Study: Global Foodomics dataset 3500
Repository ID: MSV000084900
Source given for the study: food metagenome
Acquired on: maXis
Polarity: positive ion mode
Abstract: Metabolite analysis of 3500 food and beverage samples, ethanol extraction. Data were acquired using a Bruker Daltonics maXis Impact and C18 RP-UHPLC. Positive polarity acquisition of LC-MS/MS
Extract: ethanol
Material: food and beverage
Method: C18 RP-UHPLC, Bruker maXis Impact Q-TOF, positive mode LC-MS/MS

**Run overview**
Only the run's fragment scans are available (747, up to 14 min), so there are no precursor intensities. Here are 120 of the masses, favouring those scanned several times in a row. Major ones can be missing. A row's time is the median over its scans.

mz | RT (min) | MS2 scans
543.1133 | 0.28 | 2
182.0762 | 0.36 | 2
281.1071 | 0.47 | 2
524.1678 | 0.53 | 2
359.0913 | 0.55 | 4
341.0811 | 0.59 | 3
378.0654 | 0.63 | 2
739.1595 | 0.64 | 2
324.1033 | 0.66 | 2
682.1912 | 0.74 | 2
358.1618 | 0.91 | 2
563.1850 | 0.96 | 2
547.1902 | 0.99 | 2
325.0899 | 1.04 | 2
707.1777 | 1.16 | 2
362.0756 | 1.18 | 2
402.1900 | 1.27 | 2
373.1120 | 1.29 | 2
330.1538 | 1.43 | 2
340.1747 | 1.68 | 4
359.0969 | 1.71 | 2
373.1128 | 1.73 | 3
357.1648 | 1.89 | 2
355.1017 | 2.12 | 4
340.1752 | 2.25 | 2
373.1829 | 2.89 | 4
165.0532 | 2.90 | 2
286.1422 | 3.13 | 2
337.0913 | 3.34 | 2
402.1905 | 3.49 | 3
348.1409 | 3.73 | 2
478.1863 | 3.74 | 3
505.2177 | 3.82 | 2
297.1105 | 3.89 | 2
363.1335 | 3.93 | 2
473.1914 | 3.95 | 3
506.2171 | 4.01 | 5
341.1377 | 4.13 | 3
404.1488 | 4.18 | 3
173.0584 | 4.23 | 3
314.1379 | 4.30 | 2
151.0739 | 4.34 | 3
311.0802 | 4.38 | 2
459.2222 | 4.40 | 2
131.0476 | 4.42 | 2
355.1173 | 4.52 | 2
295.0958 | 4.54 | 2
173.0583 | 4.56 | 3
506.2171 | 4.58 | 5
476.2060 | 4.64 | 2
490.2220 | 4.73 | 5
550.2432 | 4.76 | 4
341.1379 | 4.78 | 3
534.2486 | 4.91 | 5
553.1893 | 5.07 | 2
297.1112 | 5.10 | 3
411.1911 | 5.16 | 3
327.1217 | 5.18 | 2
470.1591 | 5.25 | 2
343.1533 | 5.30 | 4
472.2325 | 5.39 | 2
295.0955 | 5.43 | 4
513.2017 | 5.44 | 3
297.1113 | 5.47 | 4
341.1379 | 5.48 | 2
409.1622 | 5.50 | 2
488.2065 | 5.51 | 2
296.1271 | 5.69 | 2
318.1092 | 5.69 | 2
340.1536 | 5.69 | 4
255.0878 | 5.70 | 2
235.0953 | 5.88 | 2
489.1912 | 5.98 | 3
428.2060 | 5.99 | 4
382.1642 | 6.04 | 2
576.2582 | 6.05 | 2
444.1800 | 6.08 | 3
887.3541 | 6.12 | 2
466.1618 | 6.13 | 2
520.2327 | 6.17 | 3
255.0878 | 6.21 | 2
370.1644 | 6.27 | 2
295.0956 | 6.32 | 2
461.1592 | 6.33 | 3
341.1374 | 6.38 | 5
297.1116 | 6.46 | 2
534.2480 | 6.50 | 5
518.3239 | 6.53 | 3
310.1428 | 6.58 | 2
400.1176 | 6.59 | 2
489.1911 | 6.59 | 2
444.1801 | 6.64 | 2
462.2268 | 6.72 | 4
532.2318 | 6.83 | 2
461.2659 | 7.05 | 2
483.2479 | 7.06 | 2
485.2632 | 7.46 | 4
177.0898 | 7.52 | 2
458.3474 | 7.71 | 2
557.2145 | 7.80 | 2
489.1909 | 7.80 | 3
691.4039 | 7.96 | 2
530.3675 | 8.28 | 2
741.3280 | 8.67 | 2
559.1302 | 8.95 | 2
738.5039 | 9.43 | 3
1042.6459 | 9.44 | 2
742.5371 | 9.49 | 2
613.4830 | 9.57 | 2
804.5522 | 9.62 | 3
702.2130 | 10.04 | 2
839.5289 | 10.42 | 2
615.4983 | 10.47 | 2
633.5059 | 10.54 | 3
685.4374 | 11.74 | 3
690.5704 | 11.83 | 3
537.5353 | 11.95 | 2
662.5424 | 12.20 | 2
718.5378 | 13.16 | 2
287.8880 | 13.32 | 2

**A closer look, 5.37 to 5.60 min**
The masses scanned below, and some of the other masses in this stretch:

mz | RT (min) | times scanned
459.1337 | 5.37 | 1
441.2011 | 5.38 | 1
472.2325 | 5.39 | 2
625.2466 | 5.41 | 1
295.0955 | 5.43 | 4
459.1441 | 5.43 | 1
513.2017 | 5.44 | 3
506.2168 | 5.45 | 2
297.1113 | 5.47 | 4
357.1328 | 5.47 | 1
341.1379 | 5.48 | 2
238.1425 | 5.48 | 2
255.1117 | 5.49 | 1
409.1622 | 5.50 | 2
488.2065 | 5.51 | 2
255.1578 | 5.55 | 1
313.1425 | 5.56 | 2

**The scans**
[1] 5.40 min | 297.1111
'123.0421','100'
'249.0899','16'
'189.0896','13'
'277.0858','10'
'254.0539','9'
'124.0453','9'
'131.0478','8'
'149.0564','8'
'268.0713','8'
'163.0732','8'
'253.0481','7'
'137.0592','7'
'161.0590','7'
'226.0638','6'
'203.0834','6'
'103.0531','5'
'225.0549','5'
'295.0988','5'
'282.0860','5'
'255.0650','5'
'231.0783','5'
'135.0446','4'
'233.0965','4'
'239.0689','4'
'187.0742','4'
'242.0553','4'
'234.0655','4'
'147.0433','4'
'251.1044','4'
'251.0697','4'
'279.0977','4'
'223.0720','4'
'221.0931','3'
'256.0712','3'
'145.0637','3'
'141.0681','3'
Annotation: Ion formula probably C18H17O4+.
Peak formulas, by exact mass:
  255.0650 = C15H11O4+ (loss of C3H6)
  253.0481 = C15H9O4+ (loss of C3H8)
  249.0899 = C17H13O2+ (loss of CH4O2)
  239.0689 = C15H11O3+ (loss of C3H6O)
  231.0783 = C17H11O+
  203.0834 = C16H11+ (loss of C2H6O4)
  189.0896 = C12H13O2+
  187.0742 = C12H11O2+
  163.0732 = C10H11O2+
  161.0590 = C10H9O2+
  149.0564 = C9H9O2+
  137.0592 = C8H9O2+
  103.0531 = C8H7+

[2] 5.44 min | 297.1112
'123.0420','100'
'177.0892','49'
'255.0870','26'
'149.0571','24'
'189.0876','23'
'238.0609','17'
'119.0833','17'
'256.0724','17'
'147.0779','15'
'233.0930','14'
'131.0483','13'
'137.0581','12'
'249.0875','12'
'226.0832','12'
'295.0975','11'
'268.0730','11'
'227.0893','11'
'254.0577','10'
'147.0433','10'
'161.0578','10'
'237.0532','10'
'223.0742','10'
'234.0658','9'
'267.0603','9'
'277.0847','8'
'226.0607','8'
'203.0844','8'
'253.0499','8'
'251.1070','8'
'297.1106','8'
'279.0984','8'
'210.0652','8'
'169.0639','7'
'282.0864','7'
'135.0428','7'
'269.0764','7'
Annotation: Ion formula probably C18H17O4+.
Peak formulas, by exact mass:
  297.1106 = precursor
  279.0984 = C18H15O3+ (loss of H2O)
  269.0764 = C16H13O4+ (loss of C2H4)
  267.0603 = C16H11O4+ (loss of C2H6)
  249.0875 = C17H13O2+ (loss of CH4O2)
  237.0532 = C15H9O3+ (loss of C3H8O)
  233.0930 = C17H13O+ (loss of CH2O2 + H2O)
  223.0742 = C15H11O2+ (loss of C3H6O2)
  203.0844 = C16H11+ (loss of C2H6O4)
  189.0876 = C12H13O2+
  177.0892 = C11H13O2+
  169.0639 = C12H9O+
  161.0578 = C10H9O2+
  149.0571 = C9H9O2+
  147.0779 = C10H11O+
  147.0433 = C9H7O2+
  137.0581 = C8H9O2+
  135.0428 = C8H7O2+
  119.0833 = C9H11+

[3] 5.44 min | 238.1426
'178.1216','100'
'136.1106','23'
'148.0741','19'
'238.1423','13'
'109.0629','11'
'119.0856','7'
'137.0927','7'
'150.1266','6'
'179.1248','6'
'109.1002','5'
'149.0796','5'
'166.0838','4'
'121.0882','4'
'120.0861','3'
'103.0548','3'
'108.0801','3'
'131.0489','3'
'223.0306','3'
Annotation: Likely formula C13H19NO3 ([M+H]+, ion C13H20NO3+).
Peak formulas, by exact mass:
  238.1423 = precursor
  178.1216 = C11H16NO+ (loss of C2H4O2)
  166.0838 = C9H12NO2+ (loss of C4H8O)
  150.1266 = C10H16N+ (loss of C3H4O3)
  148.0741 = C9H10NO+ (loss of C4H10O2)
  137.0927 = C9H13O+
  136.1106 = C9H14N+
  119.0856 = C9H11+
  109.1002 = C8H13+
  109.0629 = C7H9O+

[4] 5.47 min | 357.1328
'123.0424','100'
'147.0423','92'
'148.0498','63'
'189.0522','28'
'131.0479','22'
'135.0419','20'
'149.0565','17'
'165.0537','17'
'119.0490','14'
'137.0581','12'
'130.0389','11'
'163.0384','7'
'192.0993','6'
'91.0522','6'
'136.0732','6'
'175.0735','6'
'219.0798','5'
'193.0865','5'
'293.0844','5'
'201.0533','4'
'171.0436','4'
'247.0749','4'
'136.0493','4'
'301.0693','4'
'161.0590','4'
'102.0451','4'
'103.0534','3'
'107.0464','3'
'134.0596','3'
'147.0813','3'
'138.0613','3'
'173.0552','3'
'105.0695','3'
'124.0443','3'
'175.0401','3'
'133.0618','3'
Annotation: Composition C20H21O6+; not identified further.
Peak formulas, by exact mass:
  247.0749 = C17H11O2+
  219.0798 = C16H11O+
  201.0533 = C12H9O3+
  189.0522 = C11H9O3+
  175.0735 = C11H11O2+
  171.0436 = C11H7O2+
  165.0537 = C9H9O3+
  163.0384 = C9H7O3+
  149.0565 = C9H9O2+
  147.0423 = C9H7O2+
  137.0581 = C8H9O2+
  135.0419 = C8H7O2+
  119.0490 = C8H7O+
  91.0522 = C7H7+

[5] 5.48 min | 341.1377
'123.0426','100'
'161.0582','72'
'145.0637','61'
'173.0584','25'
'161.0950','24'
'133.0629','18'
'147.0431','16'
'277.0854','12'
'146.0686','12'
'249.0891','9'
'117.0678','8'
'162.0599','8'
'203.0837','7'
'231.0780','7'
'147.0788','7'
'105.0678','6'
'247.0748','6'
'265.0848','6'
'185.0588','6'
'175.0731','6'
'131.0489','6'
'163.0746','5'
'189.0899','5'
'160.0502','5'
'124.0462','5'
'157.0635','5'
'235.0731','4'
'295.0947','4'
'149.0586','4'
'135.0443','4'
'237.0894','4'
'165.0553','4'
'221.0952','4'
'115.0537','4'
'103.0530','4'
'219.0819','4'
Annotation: Composition C20H21O5+; not identified further.
Peak formulas, by exact mass:
  295.0947 = C18H15O4+ (loss of C2H6O)
  277.0854 = C18H13O3+
  265.0848 = C17H13O3+ (loss of C3H8O2)
  249.0891 = C17H13O2+ (loss of C3H8O3)
  247.0748 = C17H11O2+
  235.0731 = C16H11O2+
  231.0780 = C17H11O+
  203.0837 = C16H11+
  189.0899 = C12H13O2+
  185.0588 = C12H9O2+
  175.0731 = C11H11O2+
  173.0584 = C11H9O2+
  163.0746 = C10H11O2+
  161.0950 = C11H13O+
  161.0582 = C10H9O2+
  157.0635 = C11H9O+
  147.0788 = C10H11O+
  147.0431 = C9H7O2+
  145.0637 = C10H9O+
  133.0629 = C9H9O+
  117.0678 = C9H9+
  105.0678 = C8H9+

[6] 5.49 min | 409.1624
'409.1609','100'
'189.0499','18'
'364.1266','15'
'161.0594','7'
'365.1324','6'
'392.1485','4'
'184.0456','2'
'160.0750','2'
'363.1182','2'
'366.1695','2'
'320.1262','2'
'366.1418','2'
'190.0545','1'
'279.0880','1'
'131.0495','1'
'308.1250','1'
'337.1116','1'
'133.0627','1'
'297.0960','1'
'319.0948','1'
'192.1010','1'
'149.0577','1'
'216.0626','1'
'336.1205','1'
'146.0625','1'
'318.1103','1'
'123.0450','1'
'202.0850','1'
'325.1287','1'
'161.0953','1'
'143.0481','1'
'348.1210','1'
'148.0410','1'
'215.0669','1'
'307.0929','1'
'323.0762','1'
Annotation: Ion formula probably C22H26NaO6+.
Peak formulas, by exact mass:
  409.1609 = precursor
  363.1182 = C20H20NaO5+ (loss of C2H6O)
  189.0499 = C9H10NaO3+
  161.0953 = C11H13O+
  161.0594 = C10H9O2+
  149.0577 = C9H9O2+
  143.0481 = C10H7O+

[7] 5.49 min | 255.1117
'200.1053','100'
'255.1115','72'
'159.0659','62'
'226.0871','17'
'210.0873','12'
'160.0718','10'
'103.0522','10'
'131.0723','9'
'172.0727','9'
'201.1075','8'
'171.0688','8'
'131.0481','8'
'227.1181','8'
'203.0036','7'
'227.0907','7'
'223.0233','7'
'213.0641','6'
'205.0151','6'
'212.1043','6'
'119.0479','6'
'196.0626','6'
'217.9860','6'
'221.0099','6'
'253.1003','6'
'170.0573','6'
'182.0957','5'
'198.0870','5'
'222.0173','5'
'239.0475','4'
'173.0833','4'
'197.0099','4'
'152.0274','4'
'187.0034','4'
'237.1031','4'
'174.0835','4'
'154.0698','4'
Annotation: Ion formula probably C15H15N2O2+.
Peak formulas, by exact mass:
  255.1115 = precursor
  227.1181 = C14H15N2O+ (loss of CO)
  213.0641 = C12H9N2O2+ (loss of C3H6)
  212.1043 = C14H14NO+ (loss of HNCO)
  210.0873 = C14H12NO+ (loss of CH3NO)
  200.1053 = C13H14NO+ (loss of C2HNO)
  198.0870 = C13H12NO+ (loss of C2H3NO)
  182.0957 = C13H12N+ (loss of C2H3NO2)
  172.0727 = C11H10NO+ (loss of C4H5NO)
  170.0573 = C11H8NO+ (loss of C4H7NO)
  119.0479 = C8H7O+
  103.0522 = C8H7+

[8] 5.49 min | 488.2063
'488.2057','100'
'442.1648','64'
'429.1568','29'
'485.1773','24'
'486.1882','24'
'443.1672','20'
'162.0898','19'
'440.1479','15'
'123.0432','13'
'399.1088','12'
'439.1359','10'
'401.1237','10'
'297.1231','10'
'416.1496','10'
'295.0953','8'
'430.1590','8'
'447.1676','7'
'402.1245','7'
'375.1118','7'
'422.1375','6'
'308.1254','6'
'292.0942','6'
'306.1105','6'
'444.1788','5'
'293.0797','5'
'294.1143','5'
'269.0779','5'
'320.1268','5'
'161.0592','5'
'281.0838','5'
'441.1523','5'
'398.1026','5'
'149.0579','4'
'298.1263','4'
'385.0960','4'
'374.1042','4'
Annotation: Losses from the precursor: C2H6O to 442.1648. Ranked ion formulas (unconfirmed): C29H30NO6+ 0.14.

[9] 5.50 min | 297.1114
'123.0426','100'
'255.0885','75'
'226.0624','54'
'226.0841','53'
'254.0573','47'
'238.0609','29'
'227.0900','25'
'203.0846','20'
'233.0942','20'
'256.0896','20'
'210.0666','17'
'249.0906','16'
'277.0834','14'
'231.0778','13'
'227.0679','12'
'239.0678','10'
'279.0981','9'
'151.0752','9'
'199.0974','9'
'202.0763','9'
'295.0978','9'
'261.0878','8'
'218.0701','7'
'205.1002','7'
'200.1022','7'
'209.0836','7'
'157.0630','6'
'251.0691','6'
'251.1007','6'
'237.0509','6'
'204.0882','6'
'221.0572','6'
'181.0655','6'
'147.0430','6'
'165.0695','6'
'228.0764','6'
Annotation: Ion formula probably C18H17O4+.
Peak formulas, by exact mass:
  279.0981 = C18H15O3+ (loss of H2O)
  261.0878 = C18H13O2+ (loss of 2 H2O)
  251.0691 = C16H11O3+ (loss of C2H6O)
  249.0906 = C17H13O2+ (loss of CH4O2)
  239.0678 = C15H11O3+ (loss of C3H6O)
  237.0509 = C15H9O3+ (loss of C3H8O)
  233.0942 = C17H13O+ (loss of CH2O2 + H2O)
  231.0778 = C17H11O+
  221.0572 = C15H9O2+ (loss of C3H8O2)
  205.1002 = C16H13+ (loss of C2H4O4)
  203.0846 = C16H11+ (loss of C2H6O4)
  165.0695 = C13H9+
  157.0630 = C11H9O+
  151.0752 = C9H11O2+
  147.0430 = C9H7O2+
Candidates for C18H16O4 [M+H]+, with the chance of each:
  butantrone, CCCC(=O)C1c2cccc(O)c2C(=O)c2c(O)cccc21 0.33
  other 0.67

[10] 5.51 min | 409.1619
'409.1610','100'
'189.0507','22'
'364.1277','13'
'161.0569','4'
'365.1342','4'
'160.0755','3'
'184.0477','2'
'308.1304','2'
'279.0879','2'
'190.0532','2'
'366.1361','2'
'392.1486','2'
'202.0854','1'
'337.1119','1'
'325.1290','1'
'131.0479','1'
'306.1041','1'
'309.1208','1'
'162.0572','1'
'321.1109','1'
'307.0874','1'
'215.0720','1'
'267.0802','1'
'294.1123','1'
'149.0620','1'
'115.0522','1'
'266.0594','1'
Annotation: Ion formula probably C22H26NaO6+.
Peak formulas, by exact mass:
  409.1610 = precursor
  321.1109 = C20H17O4+
  307.0874 = C17H16NaO4+

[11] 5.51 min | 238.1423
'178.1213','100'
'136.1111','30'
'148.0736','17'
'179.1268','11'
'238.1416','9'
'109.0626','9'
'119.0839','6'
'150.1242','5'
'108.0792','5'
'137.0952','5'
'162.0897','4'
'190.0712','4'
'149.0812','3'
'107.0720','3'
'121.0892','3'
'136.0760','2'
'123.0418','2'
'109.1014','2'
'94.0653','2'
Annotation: Likely formula C13H19NO3 ([M+H]+, ion C13H20NO3+).
Peak formulas, by exact mass:
  238.1416 = precursor
  178.1213 = C11H16NO+ (loss of C2H4O2)
  162.0897 = C10H12NO+ (loss of C3H8O2)
  148.0736 = C9H10NO+ (loss of C4H10O2)
  137.0952 = C9H13O+
  136.1111 = C9H14N+
  119.0839 = C9H11+
  109.0626 = C7H9O+
  108.0792 = C7H10N+

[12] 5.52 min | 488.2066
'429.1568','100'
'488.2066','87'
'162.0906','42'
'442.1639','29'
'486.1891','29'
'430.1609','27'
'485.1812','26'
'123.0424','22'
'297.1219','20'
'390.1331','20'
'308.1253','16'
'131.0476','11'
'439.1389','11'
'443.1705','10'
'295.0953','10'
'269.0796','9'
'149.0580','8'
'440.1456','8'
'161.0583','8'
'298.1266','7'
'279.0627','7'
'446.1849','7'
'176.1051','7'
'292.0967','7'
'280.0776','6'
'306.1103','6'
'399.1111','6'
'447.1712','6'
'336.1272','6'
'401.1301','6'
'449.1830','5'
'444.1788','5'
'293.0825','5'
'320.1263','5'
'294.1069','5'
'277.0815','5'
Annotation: Losses from the precursor: C2H6O to 442.1639. Ranked ion formulas (unconfirmed): C26H34NO6S+ 0.11.

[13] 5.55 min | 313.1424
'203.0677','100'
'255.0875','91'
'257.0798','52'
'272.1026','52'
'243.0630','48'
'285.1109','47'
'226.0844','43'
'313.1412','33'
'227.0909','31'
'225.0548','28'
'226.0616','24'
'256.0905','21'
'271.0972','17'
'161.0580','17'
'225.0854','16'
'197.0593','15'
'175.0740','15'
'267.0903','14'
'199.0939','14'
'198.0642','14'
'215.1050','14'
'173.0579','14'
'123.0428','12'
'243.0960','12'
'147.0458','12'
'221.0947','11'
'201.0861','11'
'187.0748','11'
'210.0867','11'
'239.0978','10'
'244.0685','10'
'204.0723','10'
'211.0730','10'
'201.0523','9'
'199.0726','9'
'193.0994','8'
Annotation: Ion formula probably C19H21O4+. This scan alone may not settle the call.
Peak formulas, by exact mass:
  313.1412 = precursor
  285.1109 = C17H17O4+ (loss of C2H4)
  257.0798 = C15H13O4+ (loss of C4H8)
  243.0630 = C14H11O4+ (loss of C5H10)
  225.0548 = C14H9O3+ (loss of C5H12O)
  221.0947 = C16H13O+ (loss of C3H8O3)
  215.1050 = C14H15O2+ (loss of C5H6O2)
  211.0730 = C14H11O2+
  203.0677 = C12H11O3+
  201.0523 = C12H9O3+
  199.0939 = C10H15O4+
  199.0726 = C13H11O2+
  197.0593 = C13H9O2+
  193.0994 = C15H13+
  187.0748 = C12H11O2+
  175.0740 = C11H11O2+
  173.0579 = C11H9O2+
  161.0580 = C10H9O2+

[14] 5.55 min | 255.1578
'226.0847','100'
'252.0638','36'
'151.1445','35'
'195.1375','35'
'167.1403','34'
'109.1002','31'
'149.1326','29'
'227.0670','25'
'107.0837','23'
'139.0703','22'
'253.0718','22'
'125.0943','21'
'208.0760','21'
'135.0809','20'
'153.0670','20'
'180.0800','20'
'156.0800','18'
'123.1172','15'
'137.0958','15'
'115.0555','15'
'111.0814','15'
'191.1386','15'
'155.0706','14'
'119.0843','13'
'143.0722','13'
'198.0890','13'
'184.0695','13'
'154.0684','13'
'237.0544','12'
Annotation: Composition C14H23O4+; not identified further. This scan alone may not settle the call.

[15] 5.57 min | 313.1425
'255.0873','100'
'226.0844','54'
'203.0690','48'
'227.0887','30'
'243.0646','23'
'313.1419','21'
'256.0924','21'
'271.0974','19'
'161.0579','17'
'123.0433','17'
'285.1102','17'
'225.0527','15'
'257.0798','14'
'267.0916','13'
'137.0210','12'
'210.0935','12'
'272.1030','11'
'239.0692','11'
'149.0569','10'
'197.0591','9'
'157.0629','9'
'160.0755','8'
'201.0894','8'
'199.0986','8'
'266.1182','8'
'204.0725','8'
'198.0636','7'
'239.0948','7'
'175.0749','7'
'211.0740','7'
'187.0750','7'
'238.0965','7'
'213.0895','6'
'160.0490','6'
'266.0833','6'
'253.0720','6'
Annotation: Ion formula probably C19H21O4+. Much of the strong signal is not assigned to this ion.

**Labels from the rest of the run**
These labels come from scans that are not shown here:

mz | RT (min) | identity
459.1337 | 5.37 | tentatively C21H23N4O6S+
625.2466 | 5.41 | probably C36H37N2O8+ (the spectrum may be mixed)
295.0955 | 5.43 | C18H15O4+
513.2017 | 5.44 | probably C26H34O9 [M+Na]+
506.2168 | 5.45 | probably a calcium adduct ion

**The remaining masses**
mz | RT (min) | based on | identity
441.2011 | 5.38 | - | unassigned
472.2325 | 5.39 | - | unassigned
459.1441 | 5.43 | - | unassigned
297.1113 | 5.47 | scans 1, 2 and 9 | tentatively C18H17O4+
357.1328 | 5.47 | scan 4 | C20H21O6+
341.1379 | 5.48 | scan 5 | C20H21O5+
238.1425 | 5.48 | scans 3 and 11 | probably C13H19NO3 [M+H]+
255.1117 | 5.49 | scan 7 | tentatively C15H15N2O2+
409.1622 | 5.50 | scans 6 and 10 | tentatively C22H26NaO6+
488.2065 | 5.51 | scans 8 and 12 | unassigned
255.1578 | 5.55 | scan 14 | probably C14H23O4+
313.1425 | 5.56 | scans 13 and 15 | tentatively C19H21O4+